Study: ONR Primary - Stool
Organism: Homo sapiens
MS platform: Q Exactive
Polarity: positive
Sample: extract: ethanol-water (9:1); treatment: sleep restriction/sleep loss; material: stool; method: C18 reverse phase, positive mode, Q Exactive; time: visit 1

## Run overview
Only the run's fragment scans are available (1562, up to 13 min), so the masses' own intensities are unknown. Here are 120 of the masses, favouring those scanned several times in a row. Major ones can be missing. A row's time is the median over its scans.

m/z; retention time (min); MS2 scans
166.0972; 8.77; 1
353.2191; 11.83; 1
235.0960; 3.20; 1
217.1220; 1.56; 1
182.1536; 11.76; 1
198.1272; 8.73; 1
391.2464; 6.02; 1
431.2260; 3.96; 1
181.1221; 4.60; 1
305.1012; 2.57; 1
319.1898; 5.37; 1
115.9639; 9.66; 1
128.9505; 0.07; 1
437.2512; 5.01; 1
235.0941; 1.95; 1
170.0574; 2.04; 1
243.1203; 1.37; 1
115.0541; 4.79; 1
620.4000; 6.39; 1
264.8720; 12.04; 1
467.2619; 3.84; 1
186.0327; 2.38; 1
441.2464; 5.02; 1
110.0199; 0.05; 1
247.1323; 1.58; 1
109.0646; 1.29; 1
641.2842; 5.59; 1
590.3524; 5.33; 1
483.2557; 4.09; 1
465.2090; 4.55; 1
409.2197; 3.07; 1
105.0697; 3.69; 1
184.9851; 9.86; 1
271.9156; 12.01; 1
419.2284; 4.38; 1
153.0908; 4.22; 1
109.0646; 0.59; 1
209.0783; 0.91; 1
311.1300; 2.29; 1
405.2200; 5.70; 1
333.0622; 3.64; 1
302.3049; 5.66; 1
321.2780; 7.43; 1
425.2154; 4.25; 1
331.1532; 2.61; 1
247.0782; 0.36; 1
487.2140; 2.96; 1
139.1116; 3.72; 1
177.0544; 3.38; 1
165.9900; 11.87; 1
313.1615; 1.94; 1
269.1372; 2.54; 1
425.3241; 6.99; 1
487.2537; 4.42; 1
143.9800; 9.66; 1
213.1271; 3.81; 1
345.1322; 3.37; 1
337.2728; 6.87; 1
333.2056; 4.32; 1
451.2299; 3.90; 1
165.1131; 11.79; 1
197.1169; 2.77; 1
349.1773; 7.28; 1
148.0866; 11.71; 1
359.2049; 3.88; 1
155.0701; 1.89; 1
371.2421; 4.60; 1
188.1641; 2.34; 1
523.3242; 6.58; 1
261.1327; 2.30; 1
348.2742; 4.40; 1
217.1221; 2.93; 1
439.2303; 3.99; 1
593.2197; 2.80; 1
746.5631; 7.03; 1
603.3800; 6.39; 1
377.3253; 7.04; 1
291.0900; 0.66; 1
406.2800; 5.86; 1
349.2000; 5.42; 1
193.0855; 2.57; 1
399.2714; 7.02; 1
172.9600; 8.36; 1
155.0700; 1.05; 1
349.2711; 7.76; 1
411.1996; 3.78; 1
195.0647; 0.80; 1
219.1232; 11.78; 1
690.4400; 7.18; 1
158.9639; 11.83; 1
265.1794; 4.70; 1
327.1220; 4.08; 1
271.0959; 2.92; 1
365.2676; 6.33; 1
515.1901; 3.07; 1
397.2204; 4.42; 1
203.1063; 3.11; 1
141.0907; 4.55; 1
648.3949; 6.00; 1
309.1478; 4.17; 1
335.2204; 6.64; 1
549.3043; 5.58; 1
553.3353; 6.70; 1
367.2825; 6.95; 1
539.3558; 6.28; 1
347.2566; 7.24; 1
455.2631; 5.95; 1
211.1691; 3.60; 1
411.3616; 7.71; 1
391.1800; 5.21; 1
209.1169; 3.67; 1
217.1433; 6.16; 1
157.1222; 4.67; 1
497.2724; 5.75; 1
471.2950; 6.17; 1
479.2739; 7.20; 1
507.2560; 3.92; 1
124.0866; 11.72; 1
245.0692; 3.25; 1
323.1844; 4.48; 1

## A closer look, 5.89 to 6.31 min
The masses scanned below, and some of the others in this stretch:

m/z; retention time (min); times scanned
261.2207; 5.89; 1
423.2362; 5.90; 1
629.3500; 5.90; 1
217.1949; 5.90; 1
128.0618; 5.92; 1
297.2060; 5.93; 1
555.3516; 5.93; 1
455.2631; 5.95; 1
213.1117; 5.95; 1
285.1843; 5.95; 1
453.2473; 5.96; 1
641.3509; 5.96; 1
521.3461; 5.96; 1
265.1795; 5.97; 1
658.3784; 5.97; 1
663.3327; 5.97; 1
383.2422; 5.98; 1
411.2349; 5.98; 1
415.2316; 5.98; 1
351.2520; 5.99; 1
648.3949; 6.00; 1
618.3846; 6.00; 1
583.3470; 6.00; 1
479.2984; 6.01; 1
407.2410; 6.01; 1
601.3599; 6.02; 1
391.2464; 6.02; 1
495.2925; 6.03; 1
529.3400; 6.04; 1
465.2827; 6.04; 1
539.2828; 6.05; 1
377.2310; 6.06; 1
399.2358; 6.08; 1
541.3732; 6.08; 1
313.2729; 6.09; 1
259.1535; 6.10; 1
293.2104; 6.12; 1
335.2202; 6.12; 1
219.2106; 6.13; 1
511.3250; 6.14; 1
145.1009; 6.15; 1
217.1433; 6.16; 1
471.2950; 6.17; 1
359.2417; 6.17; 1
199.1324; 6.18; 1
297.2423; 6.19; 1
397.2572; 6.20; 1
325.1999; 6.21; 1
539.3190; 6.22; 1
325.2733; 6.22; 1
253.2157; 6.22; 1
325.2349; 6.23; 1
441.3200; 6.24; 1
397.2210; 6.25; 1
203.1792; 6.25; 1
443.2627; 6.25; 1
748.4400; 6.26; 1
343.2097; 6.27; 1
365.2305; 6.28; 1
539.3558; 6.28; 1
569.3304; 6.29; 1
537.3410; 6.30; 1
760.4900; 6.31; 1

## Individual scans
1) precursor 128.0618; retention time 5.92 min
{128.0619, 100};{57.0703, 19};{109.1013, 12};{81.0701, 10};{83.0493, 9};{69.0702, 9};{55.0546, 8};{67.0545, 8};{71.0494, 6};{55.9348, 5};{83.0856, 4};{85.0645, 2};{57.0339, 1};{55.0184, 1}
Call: Fragments with one fitting formula: 67.0545 C5H7+.

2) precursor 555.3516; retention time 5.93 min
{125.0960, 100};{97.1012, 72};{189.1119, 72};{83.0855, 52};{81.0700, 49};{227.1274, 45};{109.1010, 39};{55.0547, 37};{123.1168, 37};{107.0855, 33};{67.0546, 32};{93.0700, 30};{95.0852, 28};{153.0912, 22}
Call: Best ion formula, uncertain: C30H51O9+. Confidence 0.78.
Peak formulas, by exact mass: 227.1274 C12H19O4+; 189.1119 C9H17O4+; 153.0912 C9H13O2+; 123.1168 C9H15+; 109.1010 C8H13+; 107.0855 C8H11+; 97.1012 C7H13+; 95.0852 C7H11+; 93.0700 C7H9+; 83.0855 C6H11+; 81.0700 C6H9+; 67.0546 C5H7+; 55.0547 C4H7+

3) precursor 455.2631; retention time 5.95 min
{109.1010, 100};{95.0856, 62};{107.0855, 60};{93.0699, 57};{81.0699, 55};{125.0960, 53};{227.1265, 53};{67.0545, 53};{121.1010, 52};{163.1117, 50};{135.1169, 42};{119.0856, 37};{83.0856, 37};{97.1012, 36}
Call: Best ion formula, uncertain: C24H39O8+. This spectrum alone may not be enough to confirm it. Confidence 0.59.
Peak formulas, by exact mass: 163.1117 C11H15O+; 135.1169 C10H15+; 119.0856 C9H11+; 109.1010 C8H13+; 107.0855 C8H11+; 97.1012 C7H13+; 95.0856 C7H11+; 93.0699 C7H9+; 83.0856 C6H11+; 81.0699 C6H9+; 67.0545 C5H7+

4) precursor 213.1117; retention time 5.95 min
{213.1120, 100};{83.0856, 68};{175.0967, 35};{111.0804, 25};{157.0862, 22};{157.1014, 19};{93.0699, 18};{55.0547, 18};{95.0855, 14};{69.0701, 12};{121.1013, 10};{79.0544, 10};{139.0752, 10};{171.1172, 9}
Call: Ion C11H17O4+, likely [M+H]+ of C11H16O4; structure open. Confidence 0.75.
Peak formulas, by exact mass: 213.1120 precursor; 175.0967 C8H15O4+ loss of C3H2; 157.0862 C8H13O3+ loss of C3H4O; 139.0752 C8H11O2+ loss of C3H6O2; 111.0804 C7H11O+; 95.0855 C7H11+; 93.0699 C7H9+; 83.0856 C6H11+; 79.0544 C6H7+; 69.0701 C5H9+; 55.0547 C4H7+
Possible structures (probability): 8-oxo-8-prop-2-ynoxyoctanoic acid, C#CCOC(=O)CCCCCCC(=O)O as [M+H]+ 29%; 8-(oxiran-2-ylmethoxy)-8-oxooctanoic acid, O=C(O)CCCCCCC(=O)OCC1CO1 as [M+H-H2O]+ 7%; not listed 64%

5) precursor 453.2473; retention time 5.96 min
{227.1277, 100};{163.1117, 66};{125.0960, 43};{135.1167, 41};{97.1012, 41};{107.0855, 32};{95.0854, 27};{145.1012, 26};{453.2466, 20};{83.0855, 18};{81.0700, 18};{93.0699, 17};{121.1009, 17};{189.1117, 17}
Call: Possibly a dimer of the ion at 227.1277. Ranked ion formulas (unconfirmed): C24H37O8+, score 0.88. If C24H37O8+: peaks explained: 227.1277 C12H19O4+, 189.1117 C9H17O4+, 163.1117 C11H15O+, 145.1012 C11H13+, 135.1167 C10H15+, 107.0855 C8H11+, 97.1012 C7H13+, 95.0854 C7H11+, 93.0699 C7H9+, 83.0855 C6H11+, 81.0700 C6H9+.

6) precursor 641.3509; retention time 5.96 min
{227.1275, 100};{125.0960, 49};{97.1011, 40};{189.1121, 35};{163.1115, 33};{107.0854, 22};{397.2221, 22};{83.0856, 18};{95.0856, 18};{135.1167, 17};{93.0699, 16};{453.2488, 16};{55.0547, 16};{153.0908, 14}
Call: Best ion formula, uncertain: C31H54NaO12+. Another ion of the same compound would help confirm this. Confidence 0.78.
Peak formulas, by exact mass: 453.2488 C24H37O8+; 397.2221 C21H33O7+; 227.1275 C12H19O4+; 189.1121 C9H17O4+; 163.1115 C11H15O+; 153.0908 C9H13O2+; 135.1167 C10H15+; 107.0854 C8H11+; 97.1011 C7H13+; 95.0856 C7H11+; 93.0699 C7H9+; 83.0856 C6H11+; 55.0547 C4H7+

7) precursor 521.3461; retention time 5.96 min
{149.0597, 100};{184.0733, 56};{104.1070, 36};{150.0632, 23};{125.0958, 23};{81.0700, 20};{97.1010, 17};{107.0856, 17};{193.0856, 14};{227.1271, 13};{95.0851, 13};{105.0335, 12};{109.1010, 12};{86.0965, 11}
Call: Fragments with one fitting formula: 109.1010 C8H13+, 107.0856 C8H11+, 104.1070 C5H14NO+, 97.1010 C7H13+, 95.0851 C7H11+, 86.0965 C5H12N+, 81.0700 C6H9+. Often a marker: 104.1070 (choline); isomers are possible.

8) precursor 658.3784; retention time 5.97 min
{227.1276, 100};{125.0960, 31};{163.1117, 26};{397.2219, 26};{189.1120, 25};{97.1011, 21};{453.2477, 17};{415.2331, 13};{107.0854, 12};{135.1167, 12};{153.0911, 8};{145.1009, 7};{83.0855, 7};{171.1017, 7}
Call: Ion C33H56NO12+, likely [M+NH4]+ of C33H52O12; structure open. This scan alone may not settle the call. Confidence 0.72.
Peak formulas, by exact mass: 453.2477 C24H37O8+; 415.2331 C21H35O8+; 397.2219 C21H33O7+; 227.1276 C12H19O4+; 189.1120 C9H17O4+; 171.1017 C9H15O3+; 163.1117 C11H15O+; 153.0911 C9H13O2+; 145.1009 C11H13+; 135.1167 C10H15+; 107.0854 C8H11+; 97.1011 C7H13+; 83.0855 C6H11+

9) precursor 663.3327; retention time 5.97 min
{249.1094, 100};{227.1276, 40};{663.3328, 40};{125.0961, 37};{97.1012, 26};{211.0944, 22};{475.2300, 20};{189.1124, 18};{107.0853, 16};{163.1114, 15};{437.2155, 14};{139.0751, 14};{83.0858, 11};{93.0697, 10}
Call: Appears at about the same time as scan 8, and the two masses fit one molecule, C33H52O12, as [M+NH4]+ there and [M+Na]+ here. That would make the ion C33H52NaO12+.
Peak formulas, by exact mass: 663.3328 precursor; 475.2300 C24H36NaO8+; 249.1094 C12H18NaO4+; 227.1276 C12H19O4+; 211.0944 C9H16NaO4+; 189.1124 C9H17O4+; 163.1114 C11H15O+; 139.0751 C8H11O2+; 107.0853 C8H11+; 97.1012 C7H13+; 93.0697 C7H9+; 83.0858 C6H11+

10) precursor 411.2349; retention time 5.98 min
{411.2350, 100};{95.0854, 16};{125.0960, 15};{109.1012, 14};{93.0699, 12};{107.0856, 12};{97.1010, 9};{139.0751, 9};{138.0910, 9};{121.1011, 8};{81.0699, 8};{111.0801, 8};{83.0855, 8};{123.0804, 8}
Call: Ion C20H36NaO7+, likely [M+Na]+ of C20H36O7; structure open. This scan alone may not settle the call. Confidence 0.72.
Peak formulas, by exact mass: 411.2350 precursor; 139.0751 C8H11O2+; 111.0801 C7H11O+; 109.1012 C8H13+; 107.0856 C8H11+; 97.1010 C7H13+; 95.0854 C7H11+; 93.0699 C7H9+; 83.0855 C6H11+; 81.0699 C6H9+

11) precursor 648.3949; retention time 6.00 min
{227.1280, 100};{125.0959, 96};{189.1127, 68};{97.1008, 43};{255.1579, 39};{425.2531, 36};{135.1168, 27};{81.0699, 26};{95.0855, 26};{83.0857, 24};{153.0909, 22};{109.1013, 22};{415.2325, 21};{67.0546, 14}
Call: Best ion formula, uncertain: C32H58NO12+.
Peak formulas, by exact mass: 425.2531 C23H37O7+; 415.2325 C21H35O8+; 227.1280 C12H19O4+; 189.1127 C9H17O4+; 153.0909 C9H13O2+; 135.1168 C10H15+; 109.1013 C8H13+; 97.1008 C7H13+; 95.0855 C7H11+; 83.0857 C6H11+; 81.0699 C6H9+; 67.0546 C5H7+

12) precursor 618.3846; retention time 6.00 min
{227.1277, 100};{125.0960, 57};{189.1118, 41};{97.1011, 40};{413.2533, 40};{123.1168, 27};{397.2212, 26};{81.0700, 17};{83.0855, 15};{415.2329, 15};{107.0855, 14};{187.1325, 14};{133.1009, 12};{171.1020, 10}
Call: Best ion formula, uncertain: C31H56NO11+.
Peak formulas, by exact mass: 415.2329 C21H35O8+; 413.2533 C22H37O7+; 397.2212 C21H33O7+; 227.1277 C12H19O4+; 189.1118 C9H17O4+; 187.1325 C10H19O3+; 171.1020 C9H15O3+; 133.1009 C10H13+; 123.1168 C9H15+; 107.0855 C8H11+; 97.1011 C7H13+; 83.0855 C6H11+; 81.0700 C6H9+

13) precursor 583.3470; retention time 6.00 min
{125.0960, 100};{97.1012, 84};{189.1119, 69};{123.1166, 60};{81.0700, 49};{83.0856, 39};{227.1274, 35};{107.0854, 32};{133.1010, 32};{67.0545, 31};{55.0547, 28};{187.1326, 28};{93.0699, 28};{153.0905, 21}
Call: Best ion formula, uncertain: C28H53N2NaO7P+. Another ion of the same compound would help confirm this. Confidence 0.71.
Peak formulas, by exact mass: 153.0905 C9H13O2+; 133.1010 C10H13+; 123.1166 C9H15+; 107.0854 C8H11+; 97.1012 C7H13+; 93.0699 C7H9+; 83.0856 C6H11+; 81.0700 C6H9+; 67.0545 C5H7+; 55.0547 C4H7+

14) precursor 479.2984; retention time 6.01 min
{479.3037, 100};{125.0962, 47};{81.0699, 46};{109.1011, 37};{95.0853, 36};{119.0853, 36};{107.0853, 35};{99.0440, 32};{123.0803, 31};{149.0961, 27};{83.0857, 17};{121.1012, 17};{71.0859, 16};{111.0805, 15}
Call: Fragments with one fitting formula: 149.0961 C10H13O+, 119.0853 C9H11+, 111.0805 C7H11O+, 109.1011 C8H13+, 107.0853 C8H11+, 99.0440 C5H7O2+, 95.0853 C7H11+, 83.0857 C6H11+, 81.0699 C6H9+, 71.0859 C5H11+. Ranked ion formulas (unconfirmed): C27H43O7+, score 0.37. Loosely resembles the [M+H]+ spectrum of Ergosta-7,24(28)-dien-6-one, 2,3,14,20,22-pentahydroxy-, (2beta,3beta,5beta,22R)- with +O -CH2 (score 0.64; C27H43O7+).

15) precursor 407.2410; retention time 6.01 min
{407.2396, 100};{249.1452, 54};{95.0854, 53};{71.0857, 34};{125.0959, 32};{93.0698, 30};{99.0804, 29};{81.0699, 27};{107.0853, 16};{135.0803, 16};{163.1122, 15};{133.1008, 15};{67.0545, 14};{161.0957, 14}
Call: Fragments with one fitting formula: 133.1008 C10H13+, 107.0853 C8H11+, 99.0804 C6H11O+, 95.0854 C7H11+, 93.0698 C7H9+, 81.0699 C6H9+, 71.0857 C5H11+, 67.0545 C5H7+. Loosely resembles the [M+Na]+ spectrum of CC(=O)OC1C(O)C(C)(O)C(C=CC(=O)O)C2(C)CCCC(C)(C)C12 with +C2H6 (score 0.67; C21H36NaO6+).

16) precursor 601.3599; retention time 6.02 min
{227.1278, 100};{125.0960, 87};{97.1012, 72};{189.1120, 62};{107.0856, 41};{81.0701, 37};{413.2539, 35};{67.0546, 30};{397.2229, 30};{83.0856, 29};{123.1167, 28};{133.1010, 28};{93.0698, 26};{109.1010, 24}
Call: Fragments with one fitting formula: 133.1010 C10H13+, 123.1167 C9H15+, 109.1010 C8H13+, 107.0856 C8H11+, 97.1012 C7H13+, 93.0698 C7H9+, 83.0856 C6H11+, 81.0701 C6H9+, 67.0546 C5H7+.

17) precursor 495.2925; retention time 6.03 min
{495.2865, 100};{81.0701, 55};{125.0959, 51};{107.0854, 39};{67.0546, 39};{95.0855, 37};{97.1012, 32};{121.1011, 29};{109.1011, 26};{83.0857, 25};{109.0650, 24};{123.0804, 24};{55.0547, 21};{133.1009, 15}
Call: Fragments with one fitting formula: 133.1009 C10H13+, 109.1011 C8H13+, 109.0650 C7H9O+, 107.0854 C8H11+, 97.1012 C7H13+, 95.0855 C7H11+, 83.0857 C6H11+, 81.0701 C6H9+, 67.0546 C5H7+, 55.0547 C4H7+. Ranked ion formulas (unconfirmed): C25H44NaO8+, score 0.15.

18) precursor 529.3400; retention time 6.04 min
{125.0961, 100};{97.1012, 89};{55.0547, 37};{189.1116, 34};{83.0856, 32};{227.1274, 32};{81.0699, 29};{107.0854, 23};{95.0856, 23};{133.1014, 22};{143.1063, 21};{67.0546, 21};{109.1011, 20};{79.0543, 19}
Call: Fragments with one fitting formula: 143.1063 C8H15O2+, 133.1014 C10H13+, 109.1011 C8H13+, 107.0854 C8H11+, 97.1012 C7H13+, 95.0856 C7H11+, 83.0856 C6H11+, 81.0699 C6H9+, 79.0543 C6H7+, 67.0546 C5H7+, 55.0547 C4H7+.

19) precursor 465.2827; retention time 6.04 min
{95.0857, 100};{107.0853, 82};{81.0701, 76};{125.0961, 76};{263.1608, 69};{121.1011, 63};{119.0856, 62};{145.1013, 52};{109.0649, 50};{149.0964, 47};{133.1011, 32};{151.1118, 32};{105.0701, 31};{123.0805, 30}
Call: Fragments with one fitting formula: 151.1118 C10H15O+, 149.0964 C10H13O+, 145.1013 C11H13+, 133.1011 C10H13+, 119.0856 C9H11+, 109.0649 C7H9O+, 107.0853 C8H11+, 105.0701 C8H9+, 95.0857 C7H11+, 81.0701 C6H9+. Ranked ion formulas (unconfirmed): C26H41O7+, score 0.30.

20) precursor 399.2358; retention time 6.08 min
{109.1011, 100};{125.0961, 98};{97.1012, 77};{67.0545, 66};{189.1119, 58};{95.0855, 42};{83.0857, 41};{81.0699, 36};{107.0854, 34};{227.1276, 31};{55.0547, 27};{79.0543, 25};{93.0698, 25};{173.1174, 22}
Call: Ion C21H35O7+, likely [M+H]+ of C21H34O7; structure open. This scan alone may not settle the call. Confidence 0.77.
Peak formulas, by exact mass: 227.1276 C12H19O4+; 189.1119 C9H17O4+; 173.1174 C9H17O3+; 109.1011 C8H13+; 107.0854 C8H11+; 97.1012 C7H13+; 95.0855 C7H11+; 93.0698 C7H9+; 83.0857 C6H11+; 81.0699 C6H9+; 79.0543 C6H7+; 67.0545 C5H7+; 55.0547 C4H7+

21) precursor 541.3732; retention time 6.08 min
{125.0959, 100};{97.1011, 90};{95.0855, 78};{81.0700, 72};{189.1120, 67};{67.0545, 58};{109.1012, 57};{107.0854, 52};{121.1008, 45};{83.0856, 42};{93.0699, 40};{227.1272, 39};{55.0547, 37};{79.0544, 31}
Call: Best ion formula, uncertain: C30H53O8+.
Peak formulas, by exact mass: 227.1272 C12H19O4+; 189.1120 C9H17O4+; 109.1012 C8H13+; 107.0854 C8H11+; 97.1011 C7H13+; 95.0855 C7H11+; 93.0699 C7H9+; 83.0856 C6H11+; 81.0700 C6H9+; 79.0544 C6H7+; 67.0545 C5H7+; 55.0547 C4H7+

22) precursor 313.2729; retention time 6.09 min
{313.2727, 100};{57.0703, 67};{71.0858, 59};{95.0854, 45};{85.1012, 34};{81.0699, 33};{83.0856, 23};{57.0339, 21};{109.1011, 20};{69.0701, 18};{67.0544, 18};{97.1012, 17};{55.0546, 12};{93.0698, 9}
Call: Ion formula C19H37O3+; adduct and structure open. Confidence 1.00. Class: Glycerolipids.
Peak formulas, by exact mass: 313.2727 precursor; 109.1011 C8H13+; 97.1012 C7H13+; 95.0854 C7H11+; 93.0698 C7H9+; 85.1012 C6H13+; 83.0856 C6H11+; 81.0699 C6H9+; 71.0858 C5H11+; 69.0701 C5H9+; 67.0544 C5H7+; 57.0703 C4H9+; 57.0339 C3H5O+; 55.0546 C4H7+

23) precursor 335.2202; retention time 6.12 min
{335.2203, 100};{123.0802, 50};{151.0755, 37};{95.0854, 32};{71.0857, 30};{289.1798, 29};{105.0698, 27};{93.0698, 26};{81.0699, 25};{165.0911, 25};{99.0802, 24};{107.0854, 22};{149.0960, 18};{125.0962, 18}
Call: Ion C20H31O4+, likely [M+H]+ of C20H30O4; structure open. Confidence 0.73.
Peak formulas, by exact mass: 335.2203 precursor; 289.1798 C18H25O3+ loss of C2H6O; 165.0911 C10H13O2+; 151.0755 C9H11O2+; 149.0960 C10H13O+; 107.0854 C8H11+; 105.0698 C8H9+; 99.0802 C6H11O+; 95.0854 C7H11+; 93.0698 C7H9+; 81.0699 C6H9+; 71.0857 C5H11+

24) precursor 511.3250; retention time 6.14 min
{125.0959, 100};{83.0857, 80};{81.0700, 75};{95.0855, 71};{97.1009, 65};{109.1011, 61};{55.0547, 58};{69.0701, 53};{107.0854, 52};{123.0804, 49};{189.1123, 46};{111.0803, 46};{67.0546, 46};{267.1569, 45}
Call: Ion C28H47O8+, likely [M+H]+ of C28H46O8; structure open. Confidence 0.72.
Peak formulas, by exact mass: 189.1123 C9H17O4+; 111.0803 C7H11O+; 109.1011 C8H13+; 107.0854 C8H11+; 97.1009 C7H13+; 95.0855 C7H11+; 83.0857 C6H11+; 81.0700 C6H9+; 69.0701 C5H9+; 67.0546 C5H7+; 55.0547 C4H7+

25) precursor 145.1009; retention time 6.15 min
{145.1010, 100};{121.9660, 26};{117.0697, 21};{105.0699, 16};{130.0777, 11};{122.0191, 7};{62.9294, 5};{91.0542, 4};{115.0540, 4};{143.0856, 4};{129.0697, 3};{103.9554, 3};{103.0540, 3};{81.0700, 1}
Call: Ion formula C11H13+; adduct and structure open. Confidence 1.00.
Peak formulas, by exact mass: 145.1010 precursor; 130.0777 C10H10+•; 129.0697 C10H9+ loss of CH4; 117.0697 C9H9+ loss of C2H4; 115.0540 C9H7+ loss of C2H6; 105.0699 C8H9+ loss of C3H4; 103.0540 C8H7+ loss of C3H6; 91.0542 C7H7+ loss of C4H6

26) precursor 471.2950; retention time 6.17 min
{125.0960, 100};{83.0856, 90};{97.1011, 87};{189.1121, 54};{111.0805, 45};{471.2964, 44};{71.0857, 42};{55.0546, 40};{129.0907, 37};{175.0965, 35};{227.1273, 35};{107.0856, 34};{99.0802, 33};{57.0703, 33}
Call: Ranked ion formulas (unconfirmed): C25H43O8+, score 0.77. If C25H43O8+: assigned product ions: 227.1273 C12H19O4+, 189.1121 C9H17O4+, 175.0965 C8H15O4+, 129.0907 C7H13O2+, 111.0805 C7H11O+, 107.0856 C8H11+, 99.0802 C6H11O+, 97.1011 C7H13+, 83.0856 C6H11+, 71.0857 C5H11+, 57.0703 C4H9+, 55.0546 C4H7+. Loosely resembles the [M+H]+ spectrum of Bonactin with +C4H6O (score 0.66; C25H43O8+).

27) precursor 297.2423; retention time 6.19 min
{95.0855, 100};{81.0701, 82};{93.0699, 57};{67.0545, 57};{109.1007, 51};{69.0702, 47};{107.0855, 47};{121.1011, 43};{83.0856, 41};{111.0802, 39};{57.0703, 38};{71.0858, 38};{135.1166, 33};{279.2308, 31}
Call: A weak lead: FA 18:1;O2, C18H34O4, [M+H-H2O]+. Confidence 0.52.
Peak formulas, by exact mass: 279.2308 C18H31O2+ loss of H2O; 135.1166 C10H15+; 111.0802 C7H11O+; 109.1007 C8H13+; 107.0855 C8H11+; 95.0855 C7H11+; 93.0699 C7H9+; 83.0856 C6H11+; 81.0701 C6H9+; 71.0858 C5H11+; 69.0702 C5H9+; 67.0545 C5H7+; 57.0703 C4H9+

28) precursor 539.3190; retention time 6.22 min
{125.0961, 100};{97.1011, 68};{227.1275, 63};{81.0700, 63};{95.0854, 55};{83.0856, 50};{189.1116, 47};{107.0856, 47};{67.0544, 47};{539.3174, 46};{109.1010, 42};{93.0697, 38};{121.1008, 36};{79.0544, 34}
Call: Fragments with one fitting formula: 109.1010 C8H13+, 107.0856 C8H11+, 97.1011 C7H13+, 95.0854 C7H11+, 93.0697 C7H9+, 83.0856 C6H11+, 81.0700 C6H9+, 79.0544 C6H7+, 67.0544 C5H7+. Ranked ion formulas (unconfirmed): C29H47O9+, score 0.25.

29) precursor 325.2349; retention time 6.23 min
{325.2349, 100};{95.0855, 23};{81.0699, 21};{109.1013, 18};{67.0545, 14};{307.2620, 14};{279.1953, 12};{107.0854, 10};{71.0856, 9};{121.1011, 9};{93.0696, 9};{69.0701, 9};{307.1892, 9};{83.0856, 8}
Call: Fragments with one fitting formula: 109.1013 C8H13+, 107.0854 C8H11+, 95.0855 C7H11+, 93.0696 C7H9+, 83.0856 C6H11+, 81.0699 C6H9+, 71.0856 C5H11+, 69.0701 C5H9+, 67.0545 C5H7+.

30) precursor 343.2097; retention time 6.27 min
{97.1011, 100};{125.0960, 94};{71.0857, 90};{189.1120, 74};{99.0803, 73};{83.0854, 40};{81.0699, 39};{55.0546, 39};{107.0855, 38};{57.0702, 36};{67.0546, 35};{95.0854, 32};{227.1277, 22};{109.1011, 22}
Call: Best ion formula, uncertain: C18H31O6+. Another ion of the same compound would help confirm this. Confidence 0.87.
Peak formulas, by exact mass: 227.1277 C12H19O4+; 189.1120 C9H17O4+; 109.1011 C8H13+; 107.0855 C8H11+; 99.0803 C6H11O+; 97.1011 C7H13+; 95.0854 C7H11+; 83.0854 C6H11+; 81.0699 C6H9+; 71.0857 C5H11+; 67.0546 C5H7+; 57.0702 C4H9+; 55.0546 C4H7+

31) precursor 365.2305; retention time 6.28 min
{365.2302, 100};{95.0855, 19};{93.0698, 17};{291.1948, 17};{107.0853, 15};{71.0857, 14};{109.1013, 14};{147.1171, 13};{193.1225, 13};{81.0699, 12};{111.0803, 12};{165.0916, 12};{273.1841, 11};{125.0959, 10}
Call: Best ion formula, uncertain: C21H33O5+. This scan alone may not settle the call. Confidence 0.72.
Peak formulas, by exact mass: 365.2302 precursor; 291.1948 C18H27O3+ loss of C3H6O2; 273.1841 C18H25O2+ loss of C3H8O3; 193.1225 C12H17O2+; 165.0916 C10H13O2+; 147.1171 C11H15+; 111.0803 C7H11O+; 109.1013 C8H13+; 107.0853 C8H11+; 95.0855 C7H11+; 93.0698 C7H9+; 81.0699 C6H9+; 71.0857 C5H11+
Possible structures for C21H32O5 [M+H]+ (probability): Negundoin b, CC(=O)OC1CCC2(C)C(CCC(C)C23CCC(=CC(=O)O)O3)C1(C)C 10%; Pteridic acid A, CCC1C=CC2(OC1C)OC(C(C)C=CC=CC(=O)O)C(C)C(O)C2C 3%; not listed 87%

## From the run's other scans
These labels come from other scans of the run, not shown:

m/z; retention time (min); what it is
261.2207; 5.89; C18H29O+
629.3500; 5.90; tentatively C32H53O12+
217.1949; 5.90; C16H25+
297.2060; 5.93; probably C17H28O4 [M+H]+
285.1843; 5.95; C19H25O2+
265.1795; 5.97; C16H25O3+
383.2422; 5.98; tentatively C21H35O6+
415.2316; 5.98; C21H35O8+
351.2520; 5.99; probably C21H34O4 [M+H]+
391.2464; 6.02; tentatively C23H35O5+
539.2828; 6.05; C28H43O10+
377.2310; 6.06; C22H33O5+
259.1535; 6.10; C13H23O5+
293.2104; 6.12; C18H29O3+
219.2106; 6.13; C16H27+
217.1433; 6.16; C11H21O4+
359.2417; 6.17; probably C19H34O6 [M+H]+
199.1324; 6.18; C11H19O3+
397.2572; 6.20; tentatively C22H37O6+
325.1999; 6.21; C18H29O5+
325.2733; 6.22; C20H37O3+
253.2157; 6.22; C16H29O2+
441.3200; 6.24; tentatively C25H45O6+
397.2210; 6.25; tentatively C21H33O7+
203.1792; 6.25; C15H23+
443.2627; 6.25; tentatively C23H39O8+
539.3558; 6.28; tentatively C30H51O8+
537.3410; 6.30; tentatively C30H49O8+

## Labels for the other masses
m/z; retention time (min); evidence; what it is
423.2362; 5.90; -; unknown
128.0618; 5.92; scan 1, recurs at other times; unknown (perhaps background, or a peak's tail)
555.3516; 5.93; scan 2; tentatively C30H51O9+
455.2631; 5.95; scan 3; tentatively C24H39O8+
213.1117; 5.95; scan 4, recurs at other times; probably C11H16O4 [M+H]+ (perhaps background, or a peak's tail)
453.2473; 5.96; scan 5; unknown
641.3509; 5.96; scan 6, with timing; tentatively C31H54NaO12+, though it may just be [M+H]+ of the molecule that gives 658.3784 (C33H52O12)
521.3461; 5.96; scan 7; unknown
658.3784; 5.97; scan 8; probably C33H52O12 [M+NH4]+
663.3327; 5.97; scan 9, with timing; probably [M+Na]+ of the molecule that gives 658.3784 (C33H52O12)
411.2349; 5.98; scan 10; probably C20H36O7 [M+Na]+
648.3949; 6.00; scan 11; tentatively C32H58NO12+
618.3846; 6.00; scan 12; tentatively C31H56NO11+
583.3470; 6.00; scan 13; tentatively C28H53N2NaO7P+
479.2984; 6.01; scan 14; unknown
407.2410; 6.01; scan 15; unknown
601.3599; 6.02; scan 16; unknown
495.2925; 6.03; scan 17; unknown
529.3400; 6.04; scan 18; unknown
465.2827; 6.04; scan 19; unknown
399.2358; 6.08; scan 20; probably C21H34O7 [M+H]+
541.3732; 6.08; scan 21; tentatively C30H53O8+
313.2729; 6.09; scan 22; C19H37O3+
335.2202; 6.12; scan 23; probably C20H30O4 [M+H]+
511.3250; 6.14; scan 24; probably C28H46O8 [M+H]+
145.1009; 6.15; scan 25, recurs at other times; C11H13+ (perhaps background, or a peak's tail)
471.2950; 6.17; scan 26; unknown
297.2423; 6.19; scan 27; tentatively FA 18:1;O2, C18H34O4 [M+H-H2O]+
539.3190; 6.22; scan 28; unknown
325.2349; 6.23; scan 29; unknown
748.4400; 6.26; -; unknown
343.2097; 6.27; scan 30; tentatively C18H31O6+
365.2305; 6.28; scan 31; tentatively C21H33O5+
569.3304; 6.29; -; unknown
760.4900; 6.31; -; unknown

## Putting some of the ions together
- At 5.97 min, 2 masses probably come from one molecule, C33H52O12: 658.3784 [M+NH4]+ and 663.3327 [M+Na]+.